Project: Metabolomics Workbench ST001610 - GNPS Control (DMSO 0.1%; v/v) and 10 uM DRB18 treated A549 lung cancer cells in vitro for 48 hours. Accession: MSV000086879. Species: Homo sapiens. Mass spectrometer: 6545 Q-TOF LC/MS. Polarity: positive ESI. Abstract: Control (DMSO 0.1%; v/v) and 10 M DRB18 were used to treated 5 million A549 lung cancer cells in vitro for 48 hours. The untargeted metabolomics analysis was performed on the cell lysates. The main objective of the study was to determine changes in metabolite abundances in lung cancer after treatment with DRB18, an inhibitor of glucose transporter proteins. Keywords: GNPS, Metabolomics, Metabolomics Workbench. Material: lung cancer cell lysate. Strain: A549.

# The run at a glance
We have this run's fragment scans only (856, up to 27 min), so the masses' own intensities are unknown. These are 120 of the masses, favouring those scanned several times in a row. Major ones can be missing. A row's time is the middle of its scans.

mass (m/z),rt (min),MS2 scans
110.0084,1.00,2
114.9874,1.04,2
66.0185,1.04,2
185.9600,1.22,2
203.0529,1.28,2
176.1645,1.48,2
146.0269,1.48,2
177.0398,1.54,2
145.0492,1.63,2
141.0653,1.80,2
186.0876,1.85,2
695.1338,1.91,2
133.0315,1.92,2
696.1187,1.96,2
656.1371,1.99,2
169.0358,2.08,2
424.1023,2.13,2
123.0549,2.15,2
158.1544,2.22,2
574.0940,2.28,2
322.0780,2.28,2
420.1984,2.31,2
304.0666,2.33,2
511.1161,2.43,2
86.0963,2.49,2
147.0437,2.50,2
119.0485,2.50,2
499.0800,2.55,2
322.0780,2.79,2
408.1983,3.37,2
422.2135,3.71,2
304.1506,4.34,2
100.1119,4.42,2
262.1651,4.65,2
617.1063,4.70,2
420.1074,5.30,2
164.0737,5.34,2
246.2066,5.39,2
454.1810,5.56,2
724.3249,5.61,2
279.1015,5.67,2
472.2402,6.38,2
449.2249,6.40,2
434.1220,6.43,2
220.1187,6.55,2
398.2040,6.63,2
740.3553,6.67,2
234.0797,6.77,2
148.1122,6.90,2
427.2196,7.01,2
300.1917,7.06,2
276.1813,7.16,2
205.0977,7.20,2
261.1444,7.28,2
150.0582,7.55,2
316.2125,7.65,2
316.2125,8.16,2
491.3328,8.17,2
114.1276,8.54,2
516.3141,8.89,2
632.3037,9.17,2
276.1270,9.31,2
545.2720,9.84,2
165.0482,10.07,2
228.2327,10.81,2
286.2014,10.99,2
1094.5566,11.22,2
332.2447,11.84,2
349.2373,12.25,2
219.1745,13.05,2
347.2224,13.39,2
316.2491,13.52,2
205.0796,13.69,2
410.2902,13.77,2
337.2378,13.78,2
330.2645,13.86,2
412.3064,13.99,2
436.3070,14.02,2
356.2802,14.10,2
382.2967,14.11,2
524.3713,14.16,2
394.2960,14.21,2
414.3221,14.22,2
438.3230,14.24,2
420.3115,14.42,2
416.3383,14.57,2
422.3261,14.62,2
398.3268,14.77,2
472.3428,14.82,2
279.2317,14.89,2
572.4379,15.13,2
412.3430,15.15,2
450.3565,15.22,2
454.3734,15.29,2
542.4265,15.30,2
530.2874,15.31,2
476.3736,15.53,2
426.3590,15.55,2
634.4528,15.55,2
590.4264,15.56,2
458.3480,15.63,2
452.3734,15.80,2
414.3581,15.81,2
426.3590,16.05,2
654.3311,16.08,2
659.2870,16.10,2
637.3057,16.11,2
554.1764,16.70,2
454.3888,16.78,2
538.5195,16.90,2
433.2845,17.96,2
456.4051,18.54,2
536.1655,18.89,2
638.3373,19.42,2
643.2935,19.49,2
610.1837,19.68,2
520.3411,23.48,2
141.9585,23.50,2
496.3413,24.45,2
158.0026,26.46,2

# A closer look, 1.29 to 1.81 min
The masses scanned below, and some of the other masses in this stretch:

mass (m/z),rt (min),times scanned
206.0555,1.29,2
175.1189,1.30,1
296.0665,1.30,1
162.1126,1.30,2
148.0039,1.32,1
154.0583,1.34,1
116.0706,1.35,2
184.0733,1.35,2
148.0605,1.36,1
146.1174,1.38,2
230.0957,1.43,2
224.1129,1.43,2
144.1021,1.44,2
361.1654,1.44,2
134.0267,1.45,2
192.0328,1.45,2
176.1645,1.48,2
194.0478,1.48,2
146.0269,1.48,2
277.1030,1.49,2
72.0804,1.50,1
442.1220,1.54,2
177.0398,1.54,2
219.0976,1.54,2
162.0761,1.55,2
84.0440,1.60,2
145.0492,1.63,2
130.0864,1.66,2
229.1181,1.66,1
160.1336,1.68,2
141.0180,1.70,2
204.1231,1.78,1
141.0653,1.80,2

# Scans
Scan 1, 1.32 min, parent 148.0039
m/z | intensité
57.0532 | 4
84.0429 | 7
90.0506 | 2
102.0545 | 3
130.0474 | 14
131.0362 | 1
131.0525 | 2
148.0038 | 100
Best ion formula, uncertain: C2H7NNaO3S+.

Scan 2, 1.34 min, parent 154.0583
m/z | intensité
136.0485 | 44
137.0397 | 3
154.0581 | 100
Best ion formula, uncertain: C4H9N3NaO2+. This scan alone may not settle the call.
Structure candidates for C4H9N3O2 [M+Na]+, most likely first: 0.28 Creatine, CN(CC(=O)O)C(=N)N; 0.72 other
Assigned peaks: m/z 136.0485 C4H7N3NaO+ (H2O lost); m/z 154.0581 precursor

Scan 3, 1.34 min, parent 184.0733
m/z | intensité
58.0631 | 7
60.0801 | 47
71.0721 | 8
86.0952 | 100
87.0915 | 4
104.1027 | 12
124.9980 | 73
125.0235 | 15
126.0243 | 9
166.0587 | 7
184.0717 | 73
Composition C7H15KNO2+; not identified further. Another ion of the same compound would help confirm this.

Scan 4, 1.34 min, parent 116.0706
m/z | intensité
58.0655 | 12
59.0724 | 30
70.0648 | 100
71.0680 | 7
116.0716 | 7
C5H9NO2, seen as [M+H]+; assigned to Proline, O=C(O)C1CCCN1.
Structure candidates for C5H9NO2 [M+H]+, most likely first: 0.91 Proline, O=C(O)C1CCCN1; 0.09 other
Assigned peaks: m/z 58.0655 C3H8N+ (C2H2O2 lost); m/z 70.0648 C4H8N+ pyrrolinium (proline/pyrrolidine immonium); m/z 116.0716 precursor

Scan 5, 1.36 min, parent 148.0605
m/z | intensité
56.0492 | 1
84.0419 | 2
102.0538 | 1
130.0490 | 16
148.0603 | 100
Ion C5H10NO4+, likely [M+H]+ of C5H9NO4; structure open.
Structure candidates for C5H9NO4 [M+H]+, most likely first: 0.44 glutamic acid, NC(CCC(=O)O)C(=O)O; 0.11 4-Hydroxyglutamate semialdehyde, NC(CC(O)C=O)C(=O)O; 0.45 other
Assigned peaks: m/z 56.0492 C3H6N+ (C2H4O4 lost); m/z 102.0538 C4H8NO2+ (CH2O2 lost); m/z 130.0490 C5H8NO3+ (H2O lost); m/z 148.0603 precursor

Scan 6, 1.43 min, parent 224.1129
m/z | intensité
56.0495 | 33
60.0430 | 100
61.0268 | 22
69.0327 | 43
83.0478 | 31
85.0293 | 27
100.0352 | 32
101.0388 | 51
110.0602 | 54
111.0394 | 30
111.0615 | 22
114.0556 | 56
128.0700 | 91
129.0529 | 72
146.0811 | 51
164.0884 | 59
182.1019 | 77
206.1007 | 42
Ion C8H18NO6+, likely [M+H]+ of C8H17NO6; structure open.

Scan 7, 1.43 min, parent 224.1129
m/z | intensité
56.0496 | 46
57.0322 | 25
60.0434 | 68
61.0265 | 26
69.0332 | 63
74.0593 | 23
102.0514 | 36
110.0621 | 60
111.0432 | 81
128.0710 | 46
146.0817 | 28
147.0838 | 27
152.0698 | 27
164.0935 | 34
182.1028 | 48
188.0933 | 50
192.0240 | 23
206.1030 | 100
Ion C8H18NO6+, likely [M+H]+ of C8H17NO6; structure open.
Structure candidates for C8H17NO6 [M+H]+, most likely first: 0.45 N-(1,3,4,5,6-pentahydroxyhexan-2-yl)acetamide, CC(=O)NC(CO)C(O)C(O)C(O)CO; 0.10 N-[(2S,3R,4R,5R)-2,3,4,5,6-pentahydroxyhexyl]acetamide, CC(=O)NCC(O)C(O)C(O)C(O)CO; 0.04 CC(=O)NC(CO)C(O)C(CO)OCO; 0.41 other
Assigned peaks: m/z 56.0496 C3H6N+ (C5H12O6 lost); m/z 60.0434 C2H6NO+ (C6H12O5 lost); m/z 69.0332 C4H5O+; m/z 74.0593 C3H8NO+ (C5H10O5 lost); m/z 111.0432 C6H7O2+; m/z 128.0710 C6H10NO2+; m/z 146.0817 C6H12NO3+ (C2H6O3 lost); m/z 152.0698 C8H10NO2+; m/z 182.1028 C6H16NO5+ (C2H2O lost); m/z 206.1030 C8H16NO5+ (H2O lost)

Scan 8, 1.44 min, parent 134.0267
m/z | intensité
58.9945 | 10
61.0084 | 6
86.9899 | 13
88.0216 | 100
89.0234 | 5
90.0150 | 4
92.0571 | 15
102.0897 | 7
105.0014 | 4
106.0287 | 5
Tentatively Thiazolidine-4-carboxylic acid, O=C(O)C1CSCN1 (C4H7NO2S, [M+H]+). This scan alone may not settle the call.
Structure candidates for C4H7NO2S [M+H]+, most likely first: 0.66 Thiazolidine-4-carboxylic acid, O=C(O)C1CSCN1; 0.34 other
Assigned peaks: m/z 58.9945 C2H3S+ (C2H5NO2 lost); m/z 86.9899 C3H3OS+ (CH5NO lost); m/z 88.0216 C3H6NS+ (CH2O2 lost)

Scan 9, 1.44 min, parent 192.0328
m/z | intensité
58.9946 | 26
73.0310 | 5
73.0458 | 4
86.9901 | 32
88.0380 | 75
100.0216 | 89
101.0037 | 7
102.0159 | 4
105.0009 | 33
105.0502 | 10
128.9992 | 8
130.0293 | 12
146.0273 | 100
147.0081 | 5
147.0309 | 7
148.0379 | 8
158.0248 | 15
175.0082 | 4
Ion C6H10NO4S+, likely [M+H]+ of C6H9NO4S; structure open. Class: Carboxylic acids and derivatives. This scan alone may not settle the call.
Structure candidates for C6H9NO4S [M+H]+, most likely first: 0.31 thiomorpholine-2,5-dicarboxylic acid, O=C(O)C1CSC(C(=O)O)CN1; 0.21 2-methyl-1,3-thiazolidine-2,4-dicarboxylic acid, CC1(C(=O)O)NC(C(=O)O)CS1; 0.06 thiomorpholine-3,5-dicarboxylic acid, O=C(O)C1CSCC(C(=O)O)N1; 0.03 2-(carboxymethyl)-1,3-thiazolidine-4-carboxylic acid, O=C(O)CC1NC(C(=O)O)CS1; 0.39 other
Assigned peaks: m/z 58.9946 C2H3S+ (C4H7NO4 lost); m/z 86.9901 C3H3OS+ (C3H7NO3 lost); m/z 100.0216 C4H6NS+ (C2H4O4 lost); m/z 105.0009 C3H5O2S+ (C3H5NO2 lost); m/z 128.9992 C5H5O2S+ (CH5NO2 lost); m/z 146.0273 C5H8NO2S+ (CH2O2 lost)

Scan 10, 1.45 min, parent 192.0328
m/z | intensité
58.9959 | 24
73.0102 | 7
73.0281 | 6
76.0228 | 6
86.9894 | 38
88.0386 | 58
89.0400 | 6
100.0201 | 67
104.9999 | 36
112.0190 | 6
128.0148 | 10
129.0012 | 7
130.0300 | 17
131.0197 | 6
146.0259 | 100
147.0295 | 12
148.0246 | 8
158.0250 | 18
Ion C6H10NO4S+, likely [M+H]+ of C6H9NO4S; structure open. This scan alone may not settle the call.
Structure candidates for C6H9NO4S [M+H]+, most likely first: 0.31 thiomorpholine-2,5-dicarboxylic acid, O=C(O)C1CSC(C(=O)O)CN1; 0.21 2-methyl-1,3-thiazolidine-2,4-dicarboxylic acid, CC1(C(=O)O)NC(C(=O)O)CS1; 0.06 thiomorpholine-3,5-dicarboxylic acid, O=C(O)C1CSCC(C(=O)O)N1; 0.03 2-(carboxymethyl)-1,3-thiazolidine-4-carboxylic acid, O=C(O)CC1NC(C(=O)O)CS1; 0.39 other
Assigned peaks: m/z 73.0102 C3H5S+ (C3H5NO4 lost); m/z 73.0281 C3H5O2+ (C3H5NO2S lost); m/z 86.9894 C3H3OS+ (C3H7NO3 lost); m/z 88.0386 C3H6NO2+ (C3H4O2S lost); m/z 104.9999 C3H5O2S+ (C3H5NO2 lost); m/z 129.0012 C5H5O2S+ (CH5NO2 lost); m/z 146.0259 C5H8NO2S+ (CH2O2 lost)

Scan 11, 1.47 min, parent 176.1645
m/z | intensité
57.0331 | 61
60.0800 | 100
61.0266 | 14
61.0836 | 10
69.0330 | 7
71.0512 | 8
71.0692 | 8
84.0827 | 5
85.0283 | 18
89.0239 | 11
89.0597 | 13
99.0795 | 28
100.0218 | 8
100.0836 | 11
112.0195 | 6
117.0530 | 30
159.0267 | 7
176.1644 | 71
Ion C9H22NO2+, likely [M+H]+ of C9H21NO2; structure open. This scan alone may not settle the call.
Structure candidates for C9H18O2 [M+NH4]+, most likely first: 0.11 Octyl formate, CCCCCCCCOC=O; 0.89 other
Assigned peaks: m/z 57.0331 C3H5O+; m/z 60.0800 C3H10N+ (C6H12O2 lost); m/z 69.0330 C4H5O+; m/z 99.0795 C6H11O+; m/z 176.1644 precursor

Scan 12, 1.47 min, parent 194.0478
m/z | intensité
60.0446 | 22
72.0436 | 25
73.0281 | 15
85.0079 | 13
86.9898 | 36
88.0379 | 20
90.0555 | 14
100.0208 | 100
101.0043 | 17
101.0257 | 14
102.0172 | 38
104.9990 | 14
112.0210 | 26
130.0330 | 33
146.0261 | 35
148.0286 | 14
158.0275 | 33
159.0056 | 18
Best ion formula, uncertain: C6H12NO4S+.
Structure candidates for C6H11NO4S [M+H]+, most likely first: 0.15 2-(1,2-dihydroxyethyl)-1,3-thiazolidine-4-carboxylic acid, O=C(O)C1CSC(C(O)CO)N1; 0.03 S-(2-amino-3,3-dihydroxypropyl) 2-oxopropanethioate, CC(=O)C(=O)SCC(N)C(O)O; 0.03 S-(2-Carboxyethyl)-L-cysteine, NC(CSCCC(=O)O)C(=O)O; 0.79 other
Assigned peaks: m/z 60.0446 C2H6NO+ (C4H6O3S lost); m/z 72.0436 C3H6NO+ (C3H6O3S lost); m/z 73.0281 C3H5O2+ (C3H7NO2S lost); m/z 86.9898 C3H3OS+ (C3H9NO3 lost); m/z 90.0555 C3H8NO2+ (C3H4O2S lost); m/z 100.0208 C4H6NS+ (C2H6O4 lost); m/z 112.0210 C5H6NS+; m/z 146.0261 C5H8NO2S+ (CH4O2 lost); m/z 158.0275 C6H8NO2S+ (2 H2O lost)

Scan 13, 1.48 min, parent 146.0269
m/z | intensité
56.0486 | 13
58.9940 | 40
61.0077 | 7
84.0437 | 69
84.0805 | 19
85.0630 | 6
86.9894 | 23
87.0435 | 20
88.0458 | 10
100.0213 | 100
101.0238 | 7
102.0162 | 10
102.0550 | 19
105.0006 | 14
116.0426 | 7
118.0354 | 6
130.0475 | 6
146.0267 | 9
Composition C5H8NO2S+; not identified further.
Assigned peaks: m/z 56.0486 C3H6N+ (C2H2O2S lost); m/z 58.9940 C2H3S+ (C3H5NO2 lost); m/z 84.0437 C4H6NO+ (CH2OS lost); m/z 86.9894 C3H3OS+ (C2H5NO lost); m/z 87.0435 C4H7O2+ (CHNS lost); m/z 100.0213 C4H6NS+ (CH2O2 lost); m/z 102.0550 C4H8NO2+ (CS lost); m/z 105.0006 C3H5O2S+ (C2H3N lost); m/z 146.0267 precursor

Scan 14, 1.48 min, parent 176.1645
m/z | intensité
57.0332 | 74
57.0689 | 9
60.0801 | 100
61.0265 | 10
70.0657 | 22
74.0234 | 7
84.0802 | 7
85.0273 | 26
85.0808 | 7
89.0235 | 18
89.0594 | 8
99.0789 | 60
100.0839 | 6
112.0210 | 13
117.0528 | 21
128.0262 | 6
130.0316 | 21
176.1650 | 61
Composition C9H22NO2+; not identified further.
Structure candidates for C9H22NO2 [M]+, most likely first: 0.16 CCC(O)CC(O)C[N+](C)(C)C (in silico); 0.05 5,6-dihydroxyhexyl(trimethyl)azanium, C[N+](C)(C)CCCCC(O)CO; 0.03 (2-hydroxy-3-propoxypropyl)-trimethylazanium, CCCOCC(O)C[N+](C)(C)C; 0.76 other
Assigned peaks: m/z 57.0332 C3H5O+; m/z 57.0689 C4H9+ (C5H13NO2 lost); m/z 60.0801 C3H10N+ (C6H12O2 lost); m/z 70.0657 C4H8N+; m/z 84.0802 C5H10N+; m/z 176.1650 precursor

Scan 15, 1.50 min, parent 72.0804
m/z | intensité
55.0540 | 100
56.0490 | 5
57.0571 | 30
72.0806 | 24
Composition C4H10N+; not identified further.
Assigned peaks: m/z 55.0540 C4H7+ (NH3 lost); m/z 56.0490 C3H6N+ (CH4 lost); m/z 72.0806 precursor

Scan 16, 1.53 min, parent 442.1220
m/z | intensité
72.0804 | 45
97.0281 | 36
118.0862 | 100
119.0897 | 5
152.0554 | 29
Fragments with one fitting formula: 118.0862 C5H12NO2+, 72.0804 C4H10N+.

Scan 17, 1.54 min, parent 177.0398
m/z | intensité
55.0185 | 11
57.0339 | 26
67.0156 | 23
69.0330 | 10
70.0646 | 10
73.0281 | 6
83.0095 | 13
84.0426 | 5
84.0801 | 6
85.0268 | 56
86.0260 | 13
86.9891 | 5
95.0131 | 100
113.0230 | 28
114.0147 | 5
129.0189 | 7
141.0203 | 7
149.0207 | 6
Candidate ion formulas, none certain: C7H5N4O2+ 0.08. Losses from the precursor: CH2O2 + H2O to 113.0230. Fragments with one fitting formula: 129.0189 C5H5O4+, 113.0230 C5H5O3+, 84.0801 C5H10N+, 73.0281 C3H5O2+, 57.0339 C3H5O+, 55.0185 C3H3O+.

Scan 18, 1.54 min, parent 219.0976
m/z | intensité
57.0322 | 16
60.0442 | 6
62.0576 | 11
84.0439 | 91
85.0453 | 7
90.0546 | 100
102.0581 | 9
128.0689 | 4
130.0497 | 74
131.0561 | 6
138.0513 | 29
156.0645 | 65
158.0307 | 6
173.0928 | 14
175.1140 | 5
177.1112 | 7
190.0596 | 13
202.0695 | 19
Likely gamma-glutamyl-beta-alanine, NC(CCC(=O)NCCC(=O)O)C(=O)O (C8H14N2O5, [M+H]+).
Structure candidates for C8H14N2O5 [M+H]+, most likely first: 0.75 gamma-glutamyl-beta-alanine, NC(CCC(=O)NCCC(=O)O)C(=O)O; 0.04 CC(NC(=O)CCC(N)C(=O)O)C(=O)O; 0.21 other
Assigned peaks: m/z 60.0442 C2H6NO+ (C6H9NO4 lost); m/z 84.0439 C4H6NO+ (C4H9NO4 lost); m/z 90.0546 C3H8NO2+ (C5H7NO3 lost); m/z 130.0497 C5H8NO3+ (C3H7NO2 lost); m/z 156.0645 C7H10NO3+ (CH5NO2 lost); m/z 173.0928 C7H13N2O3+ (CH2O2 lost); m/z 202.0695 C8H12NO5+ (NH3 lost)

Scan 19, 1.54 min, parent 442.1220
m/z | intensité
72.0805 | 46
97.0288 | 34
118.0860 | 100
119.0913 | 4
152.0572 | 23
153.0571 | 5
Candidate ion formulas, none certain: C19H21N3NaO8+ 0.11. Fragments with one fitting formula: 118.0860 C5H12NO2+, 97.0288 C5H5O2+, 72.0805 C4H10N+.

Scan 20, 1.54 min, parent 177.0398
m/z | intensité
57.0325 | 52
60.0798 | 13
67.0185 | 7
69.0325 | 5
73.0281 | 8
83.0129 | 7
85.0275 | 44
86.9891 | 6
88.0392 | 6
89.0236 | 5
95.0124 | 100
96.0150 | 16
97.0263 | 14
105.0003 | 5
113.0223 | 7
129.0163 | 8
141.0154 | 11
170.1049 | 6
Likely Ascorbic acid, O=C1OC(C(O)CO)C(O)=C1O (C6H8O6, [M+H]+).
Structure candidates for C6H8O6 [M+H]+, most likely first: 0.81 Ascorbic acid, O=C1OC(C(O)CO)C(O)=C1O; 0.04 3,4,5-trihydroxy-2-(hydroxymethyl)-2,3-dihydropyran-6-one, O=C1OC(CO)C(O)C(O)=C1O; 0.15 other
Assigned peaks: m/z 57.0325 C3H5O+ (C3H4O5 lost); m/z 67.0185 C4H3O+ (C2H6O5 lost); m/z 69.0325 C4H5O+ (C2H4O5 lost); m/z 73.0281 C3H5O2+ (C3H4O4 lost); m/z 83.0129 C4H3O2+ (C2H6O4 lost); m/z 85.0275 C4H5O2+ (C2H4O4 lost); m/z 89.0236 C3H5O3+ (C3H4O3 lost); m/z 95.0124 C5H3O2+; m/z 113.0223 C5H5O3+ (CH2O2 + H2O lost)

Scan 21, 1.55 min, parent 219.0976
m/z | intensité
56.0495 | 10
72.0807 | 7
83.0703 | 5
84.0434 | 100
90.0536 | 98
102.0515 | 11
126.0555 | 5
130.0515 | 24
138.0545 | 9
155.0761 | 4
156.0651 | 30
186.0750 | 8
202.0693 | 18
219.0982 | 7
Tentatively CC(NC(=O)CCC(N)C(=O)O)C(=O)O (C8H14N2O5, [M+H]+). Class: Carboxylic acids and derivatives.
Structure candidates for C8H14N2O5 [M+H]+, most likely first: 0.66 CC(NC(=O)CCC(N)C(=O)O)C(=O)O; 0.34 other
Assigned peaks: m/z 56.0495 C3H6N+ (C5H9NO5 lost); m/z 72.0807 C4H10N+ (C4H5NO5 lost); m/z 84.0434 C4H6NO+ (C4H9NO4 lost); m/z 126.0555 C6H8NO2+ (C2H7NO3 lost); m/z 130.0515 C8H6N2+•; m/z 138.0545 C7H8NO2+; m/z 156.0651 C7H10NO3+ (CH5NO2 lost); m/z 219.0982 precursor

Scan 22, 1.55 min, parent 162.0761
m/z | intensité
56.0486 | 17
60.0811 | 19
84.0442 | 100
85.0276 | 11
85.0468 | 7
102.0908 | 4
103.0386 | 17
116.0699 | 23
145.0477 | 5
Formula C6H11NO4, ion [M+H]+. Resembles Glutamic acid gamma methyl ester (C(=O)(CCC(N)C(=O)O)OC) but not peak for peak; possibly an isomer.
Assigned peaks: m/z 56.0486 C3H6N+ (C3H6O4 lost); m/z 84.0442 C4H6NO+ (C2H6O3 lost); m/z 85.0276 C4H5O2+ (C2H7NO2 lost); m/z 103.0386 C4H7O3+ (C2H5NO lost); m/z 116.0699 C5H10NO2+ (CH2O2 lost)

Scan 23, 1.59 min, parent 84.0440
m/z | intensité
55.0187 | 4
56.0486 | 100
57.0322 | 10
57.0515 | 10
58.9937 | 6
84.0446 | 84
Composition C4H6NO+; not identified further. Possibly formed in the source.
Assigned peaks: m/z 55.0187 C3H3O+ (CH3N lost); m/z 56.0486 C3H6N+ (CO lost); m/z 84.0446 precursor

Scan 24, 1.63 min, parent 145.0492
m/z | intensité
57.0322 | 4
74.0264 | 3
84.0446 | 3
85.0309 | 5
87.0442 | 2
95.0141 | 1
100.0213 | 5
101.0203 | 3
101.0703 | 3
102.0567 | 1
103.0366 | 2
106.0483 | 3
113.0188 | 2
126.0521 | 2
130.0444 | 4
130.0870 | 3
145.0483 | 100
Comes out with scan 22, and the two masses fit one molecule, C6H11NO4, as [M+H]+ there and [M+H-NH3]+ here. So this ion is probably C6H9O4+.

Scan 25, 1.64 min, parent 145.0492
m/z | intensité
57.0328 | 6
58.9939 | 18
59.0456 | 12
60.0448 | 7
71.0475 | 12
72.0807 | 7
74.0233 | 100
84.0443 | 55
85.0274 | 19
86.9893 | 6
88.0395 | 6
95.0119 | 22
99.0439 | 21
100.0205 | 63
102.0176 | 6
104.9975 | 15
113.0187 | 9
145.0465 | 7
Comes out with scan 22, and together they fit one molecule, C6H11NO4, as [M+H]+ there and [M+H-NH3]+ here. The ion is then C6H9O4+.

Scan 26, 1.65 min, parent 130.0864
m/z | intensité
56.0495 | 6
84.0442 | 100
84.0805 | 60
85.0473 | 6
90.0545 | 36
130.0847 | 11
Tentatively Pipecolic acid, O=C(O)C1CCCCN1 (C6H11NO2, [M+H]+).
Structure candidates for C6H11NO2 [M+H]+, most likely first: 0.67 Pipecolic acid, O=C(O)C1CCCCN1; 0.33 other
Assigned peaks: m/z 56.0495 C3H6N+ (C3H6O2 lost); m/z 84.0442 C4H6NO+ (C2H6O lost); m/z 84.0805 C5H10N+ (CH2O2 lost); m/z 90.0545 C3H8NO2+ (C3H4 lost); m/z 130.0847 precursor

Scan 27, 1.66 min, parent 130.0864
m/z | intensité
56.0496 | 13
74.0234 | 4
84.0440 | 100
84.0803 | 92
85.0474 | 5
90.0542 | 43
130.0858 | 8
Tentatively Pipecolic acid, O=C(O)C1CCCCN1 (C6H11NO2, [M+H]+). Class: Carboxylic acids and derivatives.
Structure candidates for C6H11NO2 [M+H]+, most likely first: 0.68 Pipecolic acid, O=C(O)C1CCCCN1; 0.32 other
Assigned peaks: m/z 56.0496 C3H6N+ (C3H6O2 lost); m/z 74.0234 C2H4NO2+ (C4H8 lost); m/z 84.0440 C4H6NO+ (C2H6O lost); m/z 84.0803 C5H10N+ (CH2O2 lost); m/z 90.0542 C3H8NO2+ (C3H4 lost); m/z 130.0858 precursor

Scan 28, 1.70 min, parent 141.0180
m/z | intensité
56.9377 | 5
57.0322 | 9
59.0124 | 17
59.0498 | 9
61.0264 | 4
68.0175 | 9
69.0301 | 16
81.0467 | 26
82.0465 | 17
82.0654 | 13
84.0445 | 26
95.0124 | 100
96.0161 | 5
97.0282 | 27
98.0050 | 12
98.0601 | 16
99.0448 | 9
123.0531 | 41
Composition C6H5O4+; not identified further. This scan alone may not settle the call. Some main peaks are unassigned, so the spectrum may be mixed.

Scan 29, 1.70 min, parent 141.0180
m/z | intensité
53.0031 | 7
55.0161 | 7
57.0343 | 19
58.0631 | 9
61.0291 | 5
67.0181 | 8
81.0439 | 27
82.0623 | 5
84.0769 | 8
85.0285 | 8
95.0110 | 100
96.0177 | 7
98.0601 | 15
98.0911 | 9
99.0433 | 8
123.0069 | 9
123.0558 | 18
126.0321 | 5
Composition C6H5O4+; not identified further. This scan alone may not settle the call.

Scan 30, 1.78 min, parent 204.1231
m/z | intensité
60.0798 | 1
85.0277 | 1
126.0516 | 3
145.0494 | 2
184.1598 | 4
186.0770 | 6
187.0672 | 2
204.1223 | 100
Composition C9H18NO4+; not identified further. This scan alone may not settle the call.

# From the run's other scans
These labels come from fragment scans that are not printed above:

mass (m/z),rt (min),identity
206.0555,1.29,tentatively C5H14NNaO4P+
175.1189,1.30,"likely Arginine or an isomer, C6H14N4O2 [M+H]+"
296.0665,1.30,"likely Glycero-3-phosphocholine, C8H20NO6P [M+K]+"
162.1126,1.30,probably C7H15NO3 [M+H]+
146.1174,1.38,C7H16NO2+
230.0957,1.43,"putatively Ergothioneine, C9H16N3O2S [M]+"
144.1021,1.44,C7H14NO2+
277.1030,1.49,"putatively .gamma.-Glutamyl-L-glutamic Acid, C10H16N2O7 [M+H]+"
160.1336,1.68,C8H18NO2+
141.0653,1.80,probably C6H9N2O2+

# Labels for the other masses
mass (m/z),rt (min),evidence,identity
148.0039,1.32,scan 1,tentatively C2H7NNaO3S+
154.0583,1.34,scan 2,tentatively C4H9N3NaO2+
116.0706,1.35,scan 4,"Proline, C5H9NO2 [M+H]+"
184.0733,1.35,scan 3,probably C7H15KNO2+
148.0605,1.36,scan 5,probably C5H9NO4 [M+H]+
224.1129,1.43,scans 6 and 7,probably C8H17NO6 [M+H]+
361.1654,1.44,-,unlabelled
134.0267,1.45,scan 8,"tentatively Thiazolidine-4-carboxylic acid, C4H7NO2S [M+H]+"
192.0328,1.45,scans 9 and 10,probably C6H9NO4S [M+H]+
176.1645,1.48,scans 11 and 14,probably C9H21NO2 [M+H]+
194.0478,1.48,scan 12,tentatively C6H12NO4S+
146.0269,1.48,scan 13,C5H8NO2S+
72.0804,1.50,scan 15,C4H10N+
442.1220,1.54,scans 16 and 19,unlabelled
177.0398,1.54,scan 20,"likely Ascorbic acid, C6H8O6 [M+H]+"
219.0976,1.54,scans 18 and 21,"likely gamma-glutamyl-beta-alanine, C8H14N2O5 [M+H]+"
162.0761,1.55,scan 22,"tentatively Glutamic acid gamma methyl ester or an isomer, C6H11NO4 [M+H]+"
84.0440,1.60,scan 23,probably C4H6NO+
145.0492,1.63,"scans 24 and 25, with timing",probably [M+H-NH3]+ of the molecule that gives 162.0761 (tentatively Glutamic acid gamma methyl ester or an isomer)
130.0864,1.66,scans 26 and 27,"tentatively Pipecolic acid, C6H11NO2 [M+H]+"
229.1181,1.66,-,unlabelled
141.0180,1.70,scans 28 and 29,probably C6H5O4+ (the spectrum may be mixed)
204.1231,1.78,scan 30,probably C9H18NO4+

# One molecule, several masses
- At 1.55 min, 2 masses probably come from one molecule, tentatively Glutamic acid gamma methyl ester or an isomer (C6H11NO4): 162.0761 [M+H]+ and 145.0492 [M+H-NH3]+.